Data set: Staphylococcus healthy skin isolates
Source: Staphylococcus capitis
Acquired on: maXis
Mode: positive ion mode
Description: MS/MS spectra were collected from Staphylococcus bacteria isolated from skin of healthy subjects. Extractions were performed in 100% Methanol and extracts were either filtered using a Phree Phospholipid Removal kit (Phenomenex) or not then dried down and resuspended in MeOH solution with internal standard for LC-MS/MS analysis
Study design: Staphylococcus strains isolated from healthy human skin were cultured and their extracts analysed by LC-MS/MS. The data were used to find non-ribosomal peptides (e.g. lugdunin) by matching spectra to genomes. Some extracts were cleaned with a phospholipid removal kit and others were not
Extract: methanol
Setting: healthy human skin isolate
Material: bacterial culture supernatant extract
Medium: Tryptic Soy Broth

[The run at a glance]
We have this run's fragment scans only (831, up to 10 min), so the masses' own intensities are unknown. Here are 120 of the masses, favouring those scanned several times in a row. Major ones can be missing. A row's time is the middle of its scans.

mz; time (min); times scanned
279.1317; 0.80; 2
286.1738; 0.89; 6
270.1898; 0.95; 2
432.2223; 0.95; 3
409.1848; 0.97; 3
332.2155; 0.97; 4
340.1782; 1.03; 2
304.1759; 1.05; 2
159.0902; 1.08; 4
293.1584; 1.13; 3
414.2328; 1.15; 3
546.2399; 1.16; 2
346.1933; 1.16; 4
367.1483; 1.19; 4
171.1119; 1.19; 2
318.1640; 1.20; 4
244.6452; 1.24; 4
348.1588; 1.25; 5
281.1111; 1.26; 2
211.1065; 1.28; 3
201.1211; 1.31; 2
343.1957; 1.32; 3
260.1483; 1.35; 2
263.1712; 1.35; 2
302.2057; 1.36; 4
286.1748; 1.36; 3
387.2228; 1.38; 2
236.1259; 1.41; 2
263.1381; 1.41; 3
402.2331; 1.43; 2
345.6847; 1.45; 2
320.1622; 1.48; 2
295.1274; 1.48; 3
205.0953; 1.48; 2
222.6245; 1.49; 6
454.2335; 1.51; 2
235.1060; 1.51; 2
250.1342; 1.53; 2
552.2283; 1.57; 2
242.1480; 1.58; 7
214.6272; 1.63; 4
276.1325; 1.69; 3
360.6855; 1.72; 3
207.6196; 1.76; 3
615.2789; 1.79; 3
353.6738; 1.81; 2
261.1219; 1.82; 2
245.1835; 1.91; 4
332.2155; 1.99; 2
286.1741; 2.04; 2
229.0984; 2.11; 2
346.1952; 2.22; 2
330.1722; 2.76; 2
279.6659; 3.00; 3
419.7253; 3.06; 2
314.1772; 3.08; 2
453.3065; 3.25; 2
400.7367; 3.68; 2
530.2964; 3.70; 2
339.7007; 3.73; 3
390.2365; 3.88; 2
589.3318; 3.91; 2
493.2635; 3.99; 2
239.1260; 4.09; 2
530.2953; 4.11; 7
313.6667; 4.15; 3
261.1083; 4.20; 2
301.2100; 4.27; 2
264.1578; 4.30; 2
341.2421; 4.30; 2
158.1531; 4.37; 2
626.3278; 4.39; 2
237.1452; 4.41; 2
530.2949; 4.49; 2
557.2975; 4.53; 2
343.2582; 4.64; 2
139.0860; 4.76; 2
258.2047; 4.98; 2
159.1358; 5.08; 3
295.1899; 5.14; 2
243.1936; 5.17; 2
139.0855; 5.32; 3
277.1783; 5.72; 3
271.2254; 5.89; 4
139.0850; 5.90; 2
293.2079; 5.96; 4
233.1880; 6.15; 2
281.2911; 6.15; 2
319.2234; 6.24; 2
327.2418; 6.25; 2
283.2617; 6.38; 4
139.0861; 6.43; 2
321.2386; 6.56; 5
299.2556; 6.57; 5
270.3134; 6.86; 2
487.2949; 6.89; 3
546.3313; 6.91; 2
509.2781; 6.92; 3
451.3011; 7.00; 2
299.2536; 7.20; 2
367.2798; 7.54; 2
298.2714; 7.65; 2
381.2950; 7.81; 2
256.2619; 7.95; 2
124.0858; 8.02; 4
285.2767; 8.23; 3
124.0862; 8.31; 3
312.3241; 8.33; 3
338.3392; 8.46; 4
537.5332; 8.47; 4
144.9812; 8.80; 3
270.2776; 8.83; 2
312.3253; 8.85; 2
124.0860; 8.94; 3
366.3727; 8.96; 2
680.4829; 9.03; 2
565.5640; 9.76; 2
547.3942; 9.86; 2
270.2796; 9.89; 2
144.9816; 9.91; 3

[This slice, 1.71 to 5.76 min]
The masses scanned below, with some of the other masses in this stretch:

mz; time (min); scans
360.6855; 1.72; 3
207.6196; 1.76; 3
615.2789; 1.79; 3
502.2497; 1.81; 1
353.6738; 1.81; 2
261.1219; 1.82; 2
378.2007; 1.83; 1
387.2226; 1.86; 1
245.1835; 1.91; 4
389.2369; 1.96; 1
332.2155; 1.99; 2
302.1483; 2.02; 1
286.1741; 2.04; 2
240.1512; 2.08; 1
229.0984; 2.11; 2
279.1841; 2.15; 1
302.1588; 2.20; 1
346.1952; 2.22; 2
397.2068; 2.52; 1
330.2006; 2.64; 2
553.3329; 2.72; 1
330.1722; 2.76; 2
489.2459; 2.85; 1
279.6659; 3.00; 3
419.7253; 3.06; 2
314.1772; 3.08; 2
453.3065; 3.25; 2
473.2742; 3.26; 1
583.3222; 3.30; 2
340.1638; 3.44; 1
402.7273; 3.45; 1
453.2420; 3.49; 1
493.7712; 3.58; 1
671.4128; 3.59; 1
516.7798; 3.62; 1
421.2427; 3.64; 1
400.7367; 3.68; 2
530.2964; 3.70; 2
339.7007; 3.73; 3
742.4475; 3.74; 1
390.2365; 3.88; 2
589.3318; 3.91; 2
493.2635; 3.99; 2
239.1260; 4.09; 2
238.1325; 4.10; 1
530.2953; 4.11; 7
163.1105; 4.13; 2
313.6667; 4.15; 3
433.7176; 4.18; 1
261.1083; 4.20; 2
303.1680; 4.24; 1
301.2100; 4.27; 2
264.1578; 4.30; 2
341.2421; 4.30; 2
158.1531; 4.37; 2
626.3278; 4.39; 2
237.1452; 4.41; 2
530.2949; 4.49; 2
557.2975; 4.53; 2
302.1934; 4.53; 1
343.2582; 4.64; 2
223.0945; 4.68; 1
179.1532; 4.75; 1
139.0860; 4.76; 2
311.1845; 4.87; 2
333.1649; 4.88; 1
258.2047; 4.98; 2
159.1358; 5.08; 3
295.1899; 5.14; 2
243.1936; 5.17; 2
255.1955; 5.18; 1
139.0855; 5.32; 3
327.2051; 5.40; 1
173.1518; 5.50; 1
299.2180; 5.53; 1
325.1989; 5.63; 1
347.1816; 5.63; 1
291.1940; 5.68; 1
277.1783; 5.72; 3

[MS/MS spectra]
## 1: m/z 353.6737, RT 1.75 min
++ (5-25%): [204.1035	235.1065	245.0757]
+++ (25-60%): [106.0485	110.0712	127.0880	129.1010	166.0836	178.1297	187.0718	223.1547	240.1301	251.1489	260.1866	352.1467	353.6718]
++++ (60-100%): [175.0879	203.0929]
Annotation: Low-mass fragments fit 127.0880 C6H11N2O+, 106.0485 C3H8NO3+. No formula scored well. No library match.

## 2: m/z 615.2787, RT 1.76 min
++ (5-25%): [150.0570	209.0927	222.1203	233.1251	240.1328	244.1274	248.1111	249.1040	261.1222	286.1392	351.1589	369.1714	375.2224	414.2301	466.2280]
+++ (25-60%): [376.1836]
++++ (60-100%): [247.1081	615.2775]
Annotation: Ion C26H43N6O9S+, likely [M+H]+ of C26H42N6O9S; structure open. Likely class: Polypeptides. A better scan would help confirm this.
Peak formulas, by exact mass: 615.2775 C26H43N6O9S+ (precursor) | 261.1222 C14H17N2O3+ | 240.1328 C11H18N3O3+ | 233.1251 C8H17N4O4+ | 222.1203 C6H16N5O4+ | 150.0570 C5H12NO2S+
Chance of each structure for C26H42N6O9S [M+H]+: CSCCC(NC(=O)C1CCCN1C(=O)C(CCC(=O)O)NC(=O)C(CCCCN)NC(=O)C1CCC(=O)N1)C(=O)O (in silico), p=0.19 | none of these, p=0.81

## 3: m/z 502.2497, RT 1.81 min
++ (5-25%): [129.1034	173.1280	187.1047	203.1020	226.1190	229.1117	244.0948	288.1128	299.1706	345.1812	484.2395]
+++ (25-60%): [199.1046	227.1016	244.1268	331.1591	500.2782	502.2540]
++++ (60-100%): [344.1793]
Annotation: Mass differences fit H2O to 484.2395. No formula scored well. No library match.

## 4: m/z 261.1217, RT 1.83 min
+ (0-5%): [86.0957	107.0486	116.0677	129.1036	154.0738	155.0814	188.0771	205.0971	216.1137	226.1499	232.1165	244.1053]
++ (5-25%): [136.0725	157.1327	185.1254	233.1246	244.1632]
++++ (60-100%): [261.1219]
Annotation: Ion formula C14H17N2O3+; adduct and structure open. A better scan would help confirm this.

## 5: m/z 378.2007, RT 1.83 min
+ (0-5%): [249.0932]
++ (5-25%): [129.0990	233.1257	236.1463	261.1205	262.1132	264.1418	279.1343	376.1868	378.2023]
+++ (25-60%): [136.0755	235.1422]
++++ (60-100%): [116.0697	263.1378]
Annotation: Ion C19H28N3O5+, likely [M+H]+ of C19H27N3O5; structure open. Likely class: Carboxylic acids and derivatives.
Peak formulas, by exact mass: 378.2023 C19H28N3O5+ (precursor) | 279.1343 C14H19N2O4+ (C5H9NO lost) | 263.1378 C14H19N2O3+ | 261.1205 C14H17N2O3+ | 249.0932 C17H13O2+ | 235.1422 C13H19N2O2+ | 136.0755 C8H10NO+ | 116.0697 C5H10NO2+
Chance of each structure for C19H27N3O5 [M+H]+: Val-Tyr-Pro, CC(C)C(N)C(=O)NC(Cc1ccc(O)cc1)C(=O)N1CCCC1C(=O)O, p=0.13 | Tyr-Val-Pro, CC(C)C(NC(=O)C(N)Cc1ccc(O)cc1)C(=O)N1CCCC1C(=O)O, p=0.04 | none of these, p=0.83

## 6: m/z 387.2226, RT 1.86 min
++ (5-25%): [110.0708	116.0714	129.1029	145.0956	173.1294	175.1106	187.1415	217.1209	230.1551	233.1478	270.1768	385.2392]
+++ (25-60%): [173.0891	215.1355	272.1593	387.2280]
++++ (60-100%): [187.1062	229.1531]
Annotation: Ion C17H31N4O6+, likely [M+H]+ of C17H30N4O6; structure open.
Peak formulas, by exact mass: 272.1593 C12H22N3O4+ | 233.1478 C10H21N2O4+ | 229.1531 C11H21N2O3+ | 217.1209 C14H17O2+ | 187.1062 C8H15N2O3+ | 175.1106 C12H15O+ | 173.1294 C8H17N2O2+ | 145.0956 C6H13N2O2+ | 129.1029 C6H13N2O+ | 116.0714 C5H10NO2+ | 110.0708 C5H8N3+

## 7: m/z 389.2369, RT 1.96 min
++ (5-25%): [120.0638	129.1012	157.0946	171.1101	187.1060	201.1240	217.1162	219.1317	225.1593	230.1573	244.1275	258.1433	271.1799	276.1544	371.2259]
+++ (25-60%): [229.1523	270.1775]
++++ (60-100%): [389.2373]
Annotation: Ion C17H33N4O6+, likely [M+H]+ of C17H32N4O6; structure open.
Peak formulas, by exact mass: 389.2373 C17H33N4O6+ (precursor) | 371.2259 C17H31N4O5+ (H2O lost) | 276.1544 C11H22N3O5+ | 258.1433 C11H20N3O4+ | 244.1275 C10H18N3O4+ | 229.1523 C11H21N2O3+ | 225.1593 C12H21N2O2+ | 219.1317 C9H19N2O4+ | 217.1162 C9H17N2O4+ | 201.1240 C9H17N2O3+ | 187.1060 C8H15N2O3+ | 129.1012 C6H13N2O+
Chance of each structure for C17H32N4O6 [M+H]+: CC(N)C(=O)NC(C(=O)NC(C(=O)NC(C(=O)O)C(C)O)C(C)C)C(C)C, p=0.06 | CC(C)CC(N)C(=O)NCC(=O)NC(C(=O)NC(C(=O)O)C(C)O)C(C)C (in silico), p=0.04 | none of these, p=0.90

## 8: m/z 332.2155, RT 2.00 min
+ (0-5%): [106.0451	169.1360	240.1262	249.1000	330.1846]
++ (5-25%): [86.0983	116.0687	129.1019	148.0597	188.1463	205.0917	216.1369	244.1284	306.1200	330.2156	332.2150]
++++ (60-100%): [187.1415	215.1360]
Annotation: Best ion formula, uncertain: C15H30N3O5+. A better scan would help confirm this.

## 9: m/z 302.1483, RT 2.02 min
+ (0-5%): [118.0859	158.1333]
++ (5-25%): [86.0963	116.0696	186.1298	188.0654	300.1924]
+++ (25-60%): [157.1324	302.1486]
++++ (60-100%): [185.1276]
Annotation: Low-mass fragments fit 116.0696 C5H10NO2+, 86.0963 C5H12N+. No formula scored well. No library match.

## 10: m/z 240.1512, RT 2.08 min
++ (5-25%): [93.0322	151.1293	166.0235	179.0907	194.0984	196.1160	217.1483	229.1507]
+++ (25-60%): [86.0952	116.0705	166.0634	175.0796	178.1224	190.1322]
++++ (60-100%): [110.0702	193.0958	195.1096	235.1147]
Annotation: Low-mass fragments fit 86.0952 C5H12N+. Often a marker: 86.0952 (leucine or isoleucine immonium); isomers are possible. No formula scored well. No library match.

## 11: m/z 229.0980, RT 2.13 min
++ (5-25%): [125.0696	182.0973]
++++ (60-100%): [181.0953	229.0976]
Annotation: Tentatively cyclo(methionylpropyl), CSCCC1NC(=O)C2CCCN2C1=O or a related isomer (C10H16N2O2S, [M+H]+).
Peak formulas, by exact mass: 229.0976 C10H17N2O2S+ (precursor) | 181.0953 C9H13N2O2+ (CH4S lost) | 125.0696 C6H9N2O+

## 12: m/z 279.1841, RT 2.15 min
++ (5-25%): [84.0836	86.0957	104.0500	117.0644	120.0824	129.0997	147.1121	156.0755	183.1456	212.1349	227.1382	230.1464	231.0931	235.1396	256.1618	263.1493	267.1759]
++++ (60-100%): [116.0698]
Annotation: Low-mass fragments fit 116.0698 C5H10NO2+, 86.0957 C5H12N+. No formula scored well. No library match.

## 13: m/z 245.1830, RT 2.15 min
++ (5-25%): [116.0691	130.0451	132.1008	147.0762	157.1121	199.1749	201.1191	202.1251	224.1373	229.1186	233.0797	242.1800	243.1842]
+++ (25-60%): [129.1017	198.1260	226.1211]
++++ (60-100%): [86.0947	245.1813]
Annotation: Low-mass fragments fit 116.0691 C5H10NO2+, 86.0947 C5H12N+. Often a marker: 86.0947 (leucine or isoleucine immonium); isomers are possible. No formula scored well. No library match.

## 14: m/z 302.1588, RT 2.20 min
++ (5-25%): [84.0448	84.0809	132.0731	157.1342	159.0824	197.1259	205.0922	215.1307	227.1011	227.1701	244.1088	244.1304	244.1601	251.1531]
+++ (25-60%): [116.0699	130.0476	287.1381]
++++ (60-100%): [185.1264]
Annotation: Low-mass fragments fit 116.0699 C5H10NO2+, 84.0809 C5H10N+, 84.0448 C4H6NO+. Often a marker: 84.0809 (lysine or pipecolate immonium), 84.0448 (glutamate or glutamine fragment); isomers are possible. No formula scored well. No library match.

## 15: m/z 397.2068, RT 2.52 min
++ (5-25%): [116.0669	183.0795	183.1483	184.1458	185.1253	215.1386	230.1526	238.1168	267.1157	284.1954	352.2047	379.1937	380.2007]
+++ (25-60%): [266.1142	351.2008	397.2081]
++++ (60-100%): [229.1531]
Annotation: Ion C18H29N4O6+, likely [M+H]+ of C18H28N4O6; structure open. Likely class: Polypeptides.
Peak formulas, by exact mass: 397.2081 C18H29N4O6+ (precursor) | 379.1937 C18H27N4O5+ (H2O lost) | 351.2008 C17H27N4O4+ (CH2O2 lost) | 284.1954 C14H26N3O3+ | 238.1168 C11H16N3O3+ | 230.1526 C15H20NO+ | 229.1531 C11H21N2O3+ | 215.1386 C10H19N2O3+ | 183.1483 C10H19N2O+ | 183.0795 C13H11O+
Chance of each structure for C18H28N4O6 [M+H]+: CCC(C)C(NC(=O)C1CCCN1C(=O)CNC(=O)C1CCC(=O)N1)C(=O)O (in silico), p=0.18 | CC(C)CC(NC(=O)C1CCCN1C(=O)CNC(=O)C1CCC(=O)N1)C(=O)O (in silico), p=0.05 | none of these, p=0.77

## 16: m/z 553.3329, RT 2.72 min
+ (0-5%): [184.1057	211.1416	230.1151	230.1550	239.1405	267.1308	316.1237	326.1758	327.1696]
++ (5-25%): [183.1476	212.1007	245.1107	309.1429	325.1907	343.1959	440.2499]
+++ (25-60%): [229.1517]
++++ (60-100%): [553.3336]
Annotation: Ion C26H45N6O7+, likely [M+H]+ of C26H44N6O7; structure open.
Peak formulas, by exact mass: 553.3336 C26H45N6O7+ (precursor) | 327.1696 C14H23N4O5+ | 316.1237 C11H18N5O6+ | 229.1517 C11H21N2O3+

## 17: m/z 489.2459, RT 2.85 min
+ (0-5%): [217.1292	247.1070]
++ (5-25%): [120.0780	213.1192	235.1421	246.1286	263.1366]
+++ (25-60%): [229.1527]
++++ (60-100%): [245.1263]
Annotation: Best ion formula, uncertain: C28H33N4O4+.
Peak formulas, by exact mass: 263.1366 C14H19N2O3+ | 247.1070 C13H15N2O3+ | 229.1527 C11H21N2O3+ | 217.1292 C8H17N4O3+

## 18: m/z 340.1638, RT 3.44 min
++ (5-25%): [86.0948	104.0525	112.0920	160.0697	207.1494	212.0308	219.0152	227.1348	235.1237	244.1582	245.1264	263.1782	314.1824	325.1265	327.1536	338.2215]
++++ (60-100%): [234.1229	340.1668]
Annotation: Low-mass fragments fit 86.0948 C5H12N+. Formula candidates: C19H22N3O3+, score 0.35. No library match.

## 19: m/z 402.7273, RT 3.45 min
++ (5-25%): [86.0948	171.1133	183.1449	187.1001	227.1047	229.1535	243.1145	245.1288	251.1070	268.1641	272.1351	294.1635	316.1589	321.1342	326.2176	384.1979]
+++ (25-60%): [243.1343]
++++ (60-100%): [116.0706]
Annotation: Low-mass fragments fit 116.0706 C5H10NO2+, 86.0948 C5H12N+. No formula scored well. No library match.

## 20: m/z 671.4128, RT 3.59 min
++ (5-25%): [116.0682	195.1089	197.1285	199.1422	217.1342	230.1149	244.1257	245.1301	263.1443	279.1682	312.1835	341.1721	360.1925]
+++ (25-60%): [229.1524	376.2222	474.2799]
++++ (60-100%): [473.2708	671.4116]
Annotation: Ion C35H55N6O7+, likely [M+H]+ of C35H54N6O7; structure open.
Peak formulas, by exact mass: 671.4116 C35H55N6O7+ (precursor) | 244.1257 C5H18N5O6+ | 229.1524 C11H21N2O3+ | 217.1342 C13H17N2O+ | 197.1285 C10H17N2O2+ | 195.1089 C5H15N4O4+
Chance of each structure for C35H54N6O7 [M+H]+: CC(C)CC(NC(=O)C(Cc1ccccc1)NC(=O)C1CCCN1C(=O)C1CCCN1C(=O)C(NC(=O)C(N)C(C)C)C(C)C)C(=O)O, p=0.13 | CC(C)CC(NC(=O)C1CCCN1C(=O)C(Cc1ccccc1)NC(=O)C1CCCN1C(=O)C(NC(=O)C(N)C(C)C)C(C)C)C(=O)O (in silico), p=0.05 | none of these, p=0.82

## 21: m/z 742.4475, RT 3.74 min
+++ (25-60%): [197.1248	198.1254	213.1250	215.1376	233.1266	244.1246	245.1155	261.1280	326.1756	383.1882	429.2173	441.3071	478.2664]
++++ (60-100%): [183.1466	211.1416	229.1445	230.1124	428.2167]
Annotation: No formula scored well. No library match.

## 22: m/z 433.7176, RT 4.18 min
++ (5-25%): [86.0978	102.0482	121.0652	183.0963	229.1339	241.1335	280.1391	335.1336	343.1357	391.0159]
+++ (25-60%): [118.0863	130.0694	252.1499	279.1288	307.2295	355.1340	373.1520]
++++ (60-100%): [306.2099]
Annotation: Low-mass fragments fit 118.0863 C5H12NO2+, 86.0978 C5H12N+. Often a marker: 86.0978 (leucine or isoleucine immonium); isomers are possible. No formula scored well. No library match.

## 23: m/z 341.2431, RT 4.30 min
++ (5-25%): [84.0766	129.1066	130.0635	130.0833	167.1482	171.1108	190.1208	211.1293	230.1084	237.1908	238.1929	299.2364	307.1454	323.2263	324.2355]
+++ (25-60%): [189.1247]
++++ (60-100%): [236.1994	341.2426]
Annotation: Formula candidates: C18H33N2O4+, score 0.08. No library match.

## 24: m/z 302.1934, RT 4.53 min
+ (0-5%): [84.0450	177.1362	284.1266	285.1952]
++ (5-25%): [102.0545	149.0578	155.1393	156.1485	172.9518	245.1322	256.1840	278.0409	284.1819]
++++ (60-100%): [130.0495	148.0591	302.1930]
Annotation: Likely Glu-C10:0, CCCCCCCCCC(=O)NC(CCC(=O)O)C(=O)O (C15H27NO5, [M+H]+). Likely class: Carboxylic acids and derivatives.
Peak formulas, by exact mass: 302.1930 C15H28NO5+ (precursor) | 284.1819 C15H26NO4+ (H2O lost) | 149.0578 C9H9O2+ | 148.0591 C5H10NO4+ | 130.0495 C5H8NO3+ | 102.0545 C4H8NO2+ | 84.0450 C4H6NO+
Chance of each structure for C15H27NO5 [M+H]+: Glu-C10:0, CCCCCCCCCC(=O)NC(CCC(=O)O)C(=O)O, p=0.74 | none of these, p=0.26

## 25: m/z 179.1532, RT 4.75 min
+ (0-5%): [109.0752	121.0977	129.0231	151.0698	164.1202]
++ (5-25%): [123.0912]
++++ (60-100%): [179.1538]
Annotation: Ion C11H19N2+, likely [M+H]+ of C11H18N2; structure open.
Peak formulas, by exact mass: 179.1538 C11H19N2+ (precursor) | 123.0912 C7H11N2+ (C4H8 lost) | 109.0752 C6H9N2+ (C5H10 lost)
Chance of each structure for C11H18N2 [M+H]+: Cc1cnc(C)c(CCC(C)C)n1, p=0.13 | none of these, p=0.87

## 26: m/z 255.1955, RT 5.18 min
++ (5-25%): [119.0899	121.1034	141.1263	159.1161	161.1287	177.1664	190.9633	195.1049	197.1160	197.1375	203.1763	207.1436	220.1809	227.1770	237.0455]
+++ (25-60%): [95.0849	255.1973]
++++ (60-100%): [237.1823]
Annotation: Ion formula C15H27O3+; adduct and structure open.
Peak formulas, by exact mass: 255.1973 C15H27O3+ (precursor) | 237.1823 C15H25O2+ (H2O lost) | 197.1160 C11H17O3+ (C4H10 lost) | 159.1161 C12H15+ | 141.1263 C9H17O+ | 95.0849 C7H11+

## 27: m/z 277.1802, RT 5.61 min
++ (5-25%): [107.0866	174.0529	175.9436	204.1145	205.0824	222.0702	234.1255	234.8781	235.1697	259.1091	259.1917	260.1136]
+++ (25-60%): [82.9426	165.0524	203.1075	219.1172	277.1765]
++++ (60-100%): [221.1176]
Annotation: Best ion formula, uncertain: C17H25O3+. A better scan would help confirm this.
Peak formulas, by exact mass: 277.1765 C17H25O3+ (precursor) | 235.1697 C15H23O2+ (C2H2O lost) | 221.1176 C13H17O3+ (C4H8 lost) | 203.1075 C13H15O2+ (C4H10O lost) | 165.0524 C9H9O3+ | 107.0866 C8H11+
Chance of each structure for C17H24O3 [M+H]+: COc1cc(CC=C(C)C)c(O)c2c1CCC(C)(C)O2, p=0.10 | COc1cc(O)c(C=CC(C)C)c(O)c1CC=C(C)C, p=0.04 | CCCCC(=O)c1c(O)cc(O)c(CC=C(C)C)c1C, p=0.03 | none of these, p=0.83

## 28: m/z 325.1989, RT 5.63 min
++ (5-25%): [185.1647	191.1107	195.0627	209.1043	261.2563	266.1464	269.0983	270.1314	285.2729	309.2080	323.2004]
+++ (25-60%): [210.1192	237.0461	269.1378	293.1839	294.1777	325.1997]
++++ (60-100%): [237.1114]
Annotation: Best ion formula, uncertain: C18H29O5+. A better scan would help confirm this. Much of the strong signal is not assigned to this ion.

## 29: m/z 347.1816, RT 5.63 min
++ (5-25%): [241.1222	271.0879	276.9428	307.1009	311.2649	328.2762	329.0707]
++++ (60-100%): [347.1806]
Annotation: Best ion formula, uncertain: C18H28NaO5+. This ion alone may not settle the call.

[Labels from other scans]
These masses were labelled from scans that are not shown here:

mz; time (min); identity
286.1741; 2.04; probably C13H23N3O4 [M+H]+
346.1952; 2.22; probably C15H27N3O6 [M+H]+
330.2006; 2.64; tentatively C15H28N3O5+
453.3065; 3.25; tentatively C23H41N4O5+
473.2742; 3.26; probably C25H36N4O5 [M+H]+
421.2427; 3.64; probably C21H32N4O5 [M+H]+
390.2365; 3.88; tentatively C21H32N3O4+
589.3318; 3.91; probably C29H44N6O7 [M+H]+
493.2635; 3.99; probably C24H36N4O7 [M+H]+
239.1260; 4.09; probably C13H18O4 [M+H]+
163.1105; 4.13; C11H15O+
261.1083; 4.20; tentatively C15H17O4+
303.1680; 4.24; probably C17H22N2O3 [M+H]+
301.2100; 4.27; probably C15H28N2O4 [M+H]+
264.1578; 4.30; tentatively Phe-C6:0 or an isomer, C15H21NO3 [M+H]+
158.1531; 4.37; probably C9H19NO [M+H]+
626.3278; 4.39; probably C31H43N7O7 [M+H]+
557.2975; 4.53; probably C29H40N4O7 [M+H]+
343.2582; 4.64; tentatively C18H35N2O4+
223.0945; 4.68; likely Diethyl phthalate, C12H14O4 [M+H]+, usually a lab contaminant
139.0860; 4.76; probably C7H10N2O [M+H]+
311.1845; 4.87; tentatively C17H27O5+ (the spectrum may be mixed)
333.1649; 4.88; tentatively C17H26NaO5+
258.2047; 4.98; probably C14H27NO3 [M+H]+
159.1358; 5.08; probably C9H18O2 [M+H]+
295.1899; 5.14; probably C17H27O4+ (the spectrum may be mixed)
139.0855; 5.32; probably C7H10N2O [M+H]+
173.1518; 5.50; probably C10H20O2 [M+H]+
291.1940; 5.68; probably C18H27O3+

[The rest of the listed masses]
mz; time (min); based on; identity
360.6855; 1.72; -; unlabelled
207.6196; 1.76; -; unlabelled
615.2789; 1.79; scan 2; probably C26H42N6O9S [M+H]+
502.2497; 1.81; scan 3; unlabelled
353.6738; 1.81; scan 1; unlabelled
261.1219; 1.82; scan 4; probably C14H17N2O3+
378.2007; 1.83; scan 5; probably C19H27N3O5 [M+H]+
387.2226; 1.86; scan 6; probably C17H30N4O6 [M+H]+
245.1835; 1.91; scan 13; unlabelled
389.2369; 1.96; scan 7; probably C17H32N4O6 [M+H]+
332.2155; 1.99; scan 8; tentatively C15H30N3O5+
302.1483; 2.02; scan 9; unlabelled
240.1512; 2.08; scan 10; unlabelled
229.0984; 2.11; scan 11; tentatively cyclo(methionylpropyl) or an isomer, C10H16N2O2S [M+H]+
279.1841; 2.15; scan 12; unlabelled
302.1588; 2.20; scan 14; unlabelled
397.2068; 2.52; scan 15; probably C18H28N4O6 [M+H]+
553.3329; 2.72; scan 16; probably C26H44N6O7 [M+H]+
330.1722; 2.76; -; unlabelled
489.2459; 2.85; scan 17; tentatively C28H33N4O4+
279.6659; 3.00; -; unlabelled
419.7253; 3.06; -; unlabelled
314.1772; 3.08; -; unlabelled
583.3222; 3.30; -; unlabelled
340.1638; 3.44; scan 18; unlabelled
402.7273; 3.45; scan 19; unlabelled
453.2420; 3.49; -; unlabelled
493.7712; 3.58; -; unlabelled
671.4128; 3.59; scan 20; probably C35H54N6O7 [M+H]+
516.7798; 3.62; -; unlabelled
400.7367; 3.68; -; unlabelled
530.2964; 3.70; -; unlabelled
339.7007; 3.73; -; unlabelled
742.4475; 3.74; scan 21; unlabelled
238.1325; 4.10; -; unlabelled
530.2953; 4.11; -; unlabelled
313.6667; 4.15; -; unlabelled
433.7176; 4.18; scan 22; unlabelled
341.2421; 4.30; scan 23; unlabelled
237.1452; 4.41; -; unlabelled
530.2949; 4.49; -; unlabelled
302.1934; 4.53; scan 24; likely Glu-C10:0, C15H27NO5 [M+H]+
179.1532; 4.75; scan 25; probably C11H18N2 [M+H]+
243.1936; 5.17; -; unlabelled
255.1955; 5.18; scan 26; C15H27O3+
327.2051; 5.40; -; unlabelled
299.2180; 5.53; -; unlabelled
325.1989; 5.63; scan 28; tentatively C18H29O5+ (the spectrum may be mixed)
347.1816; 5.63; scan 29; tentatively C18H28NaO5+
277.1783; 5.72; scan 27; tentatively C17H25O3+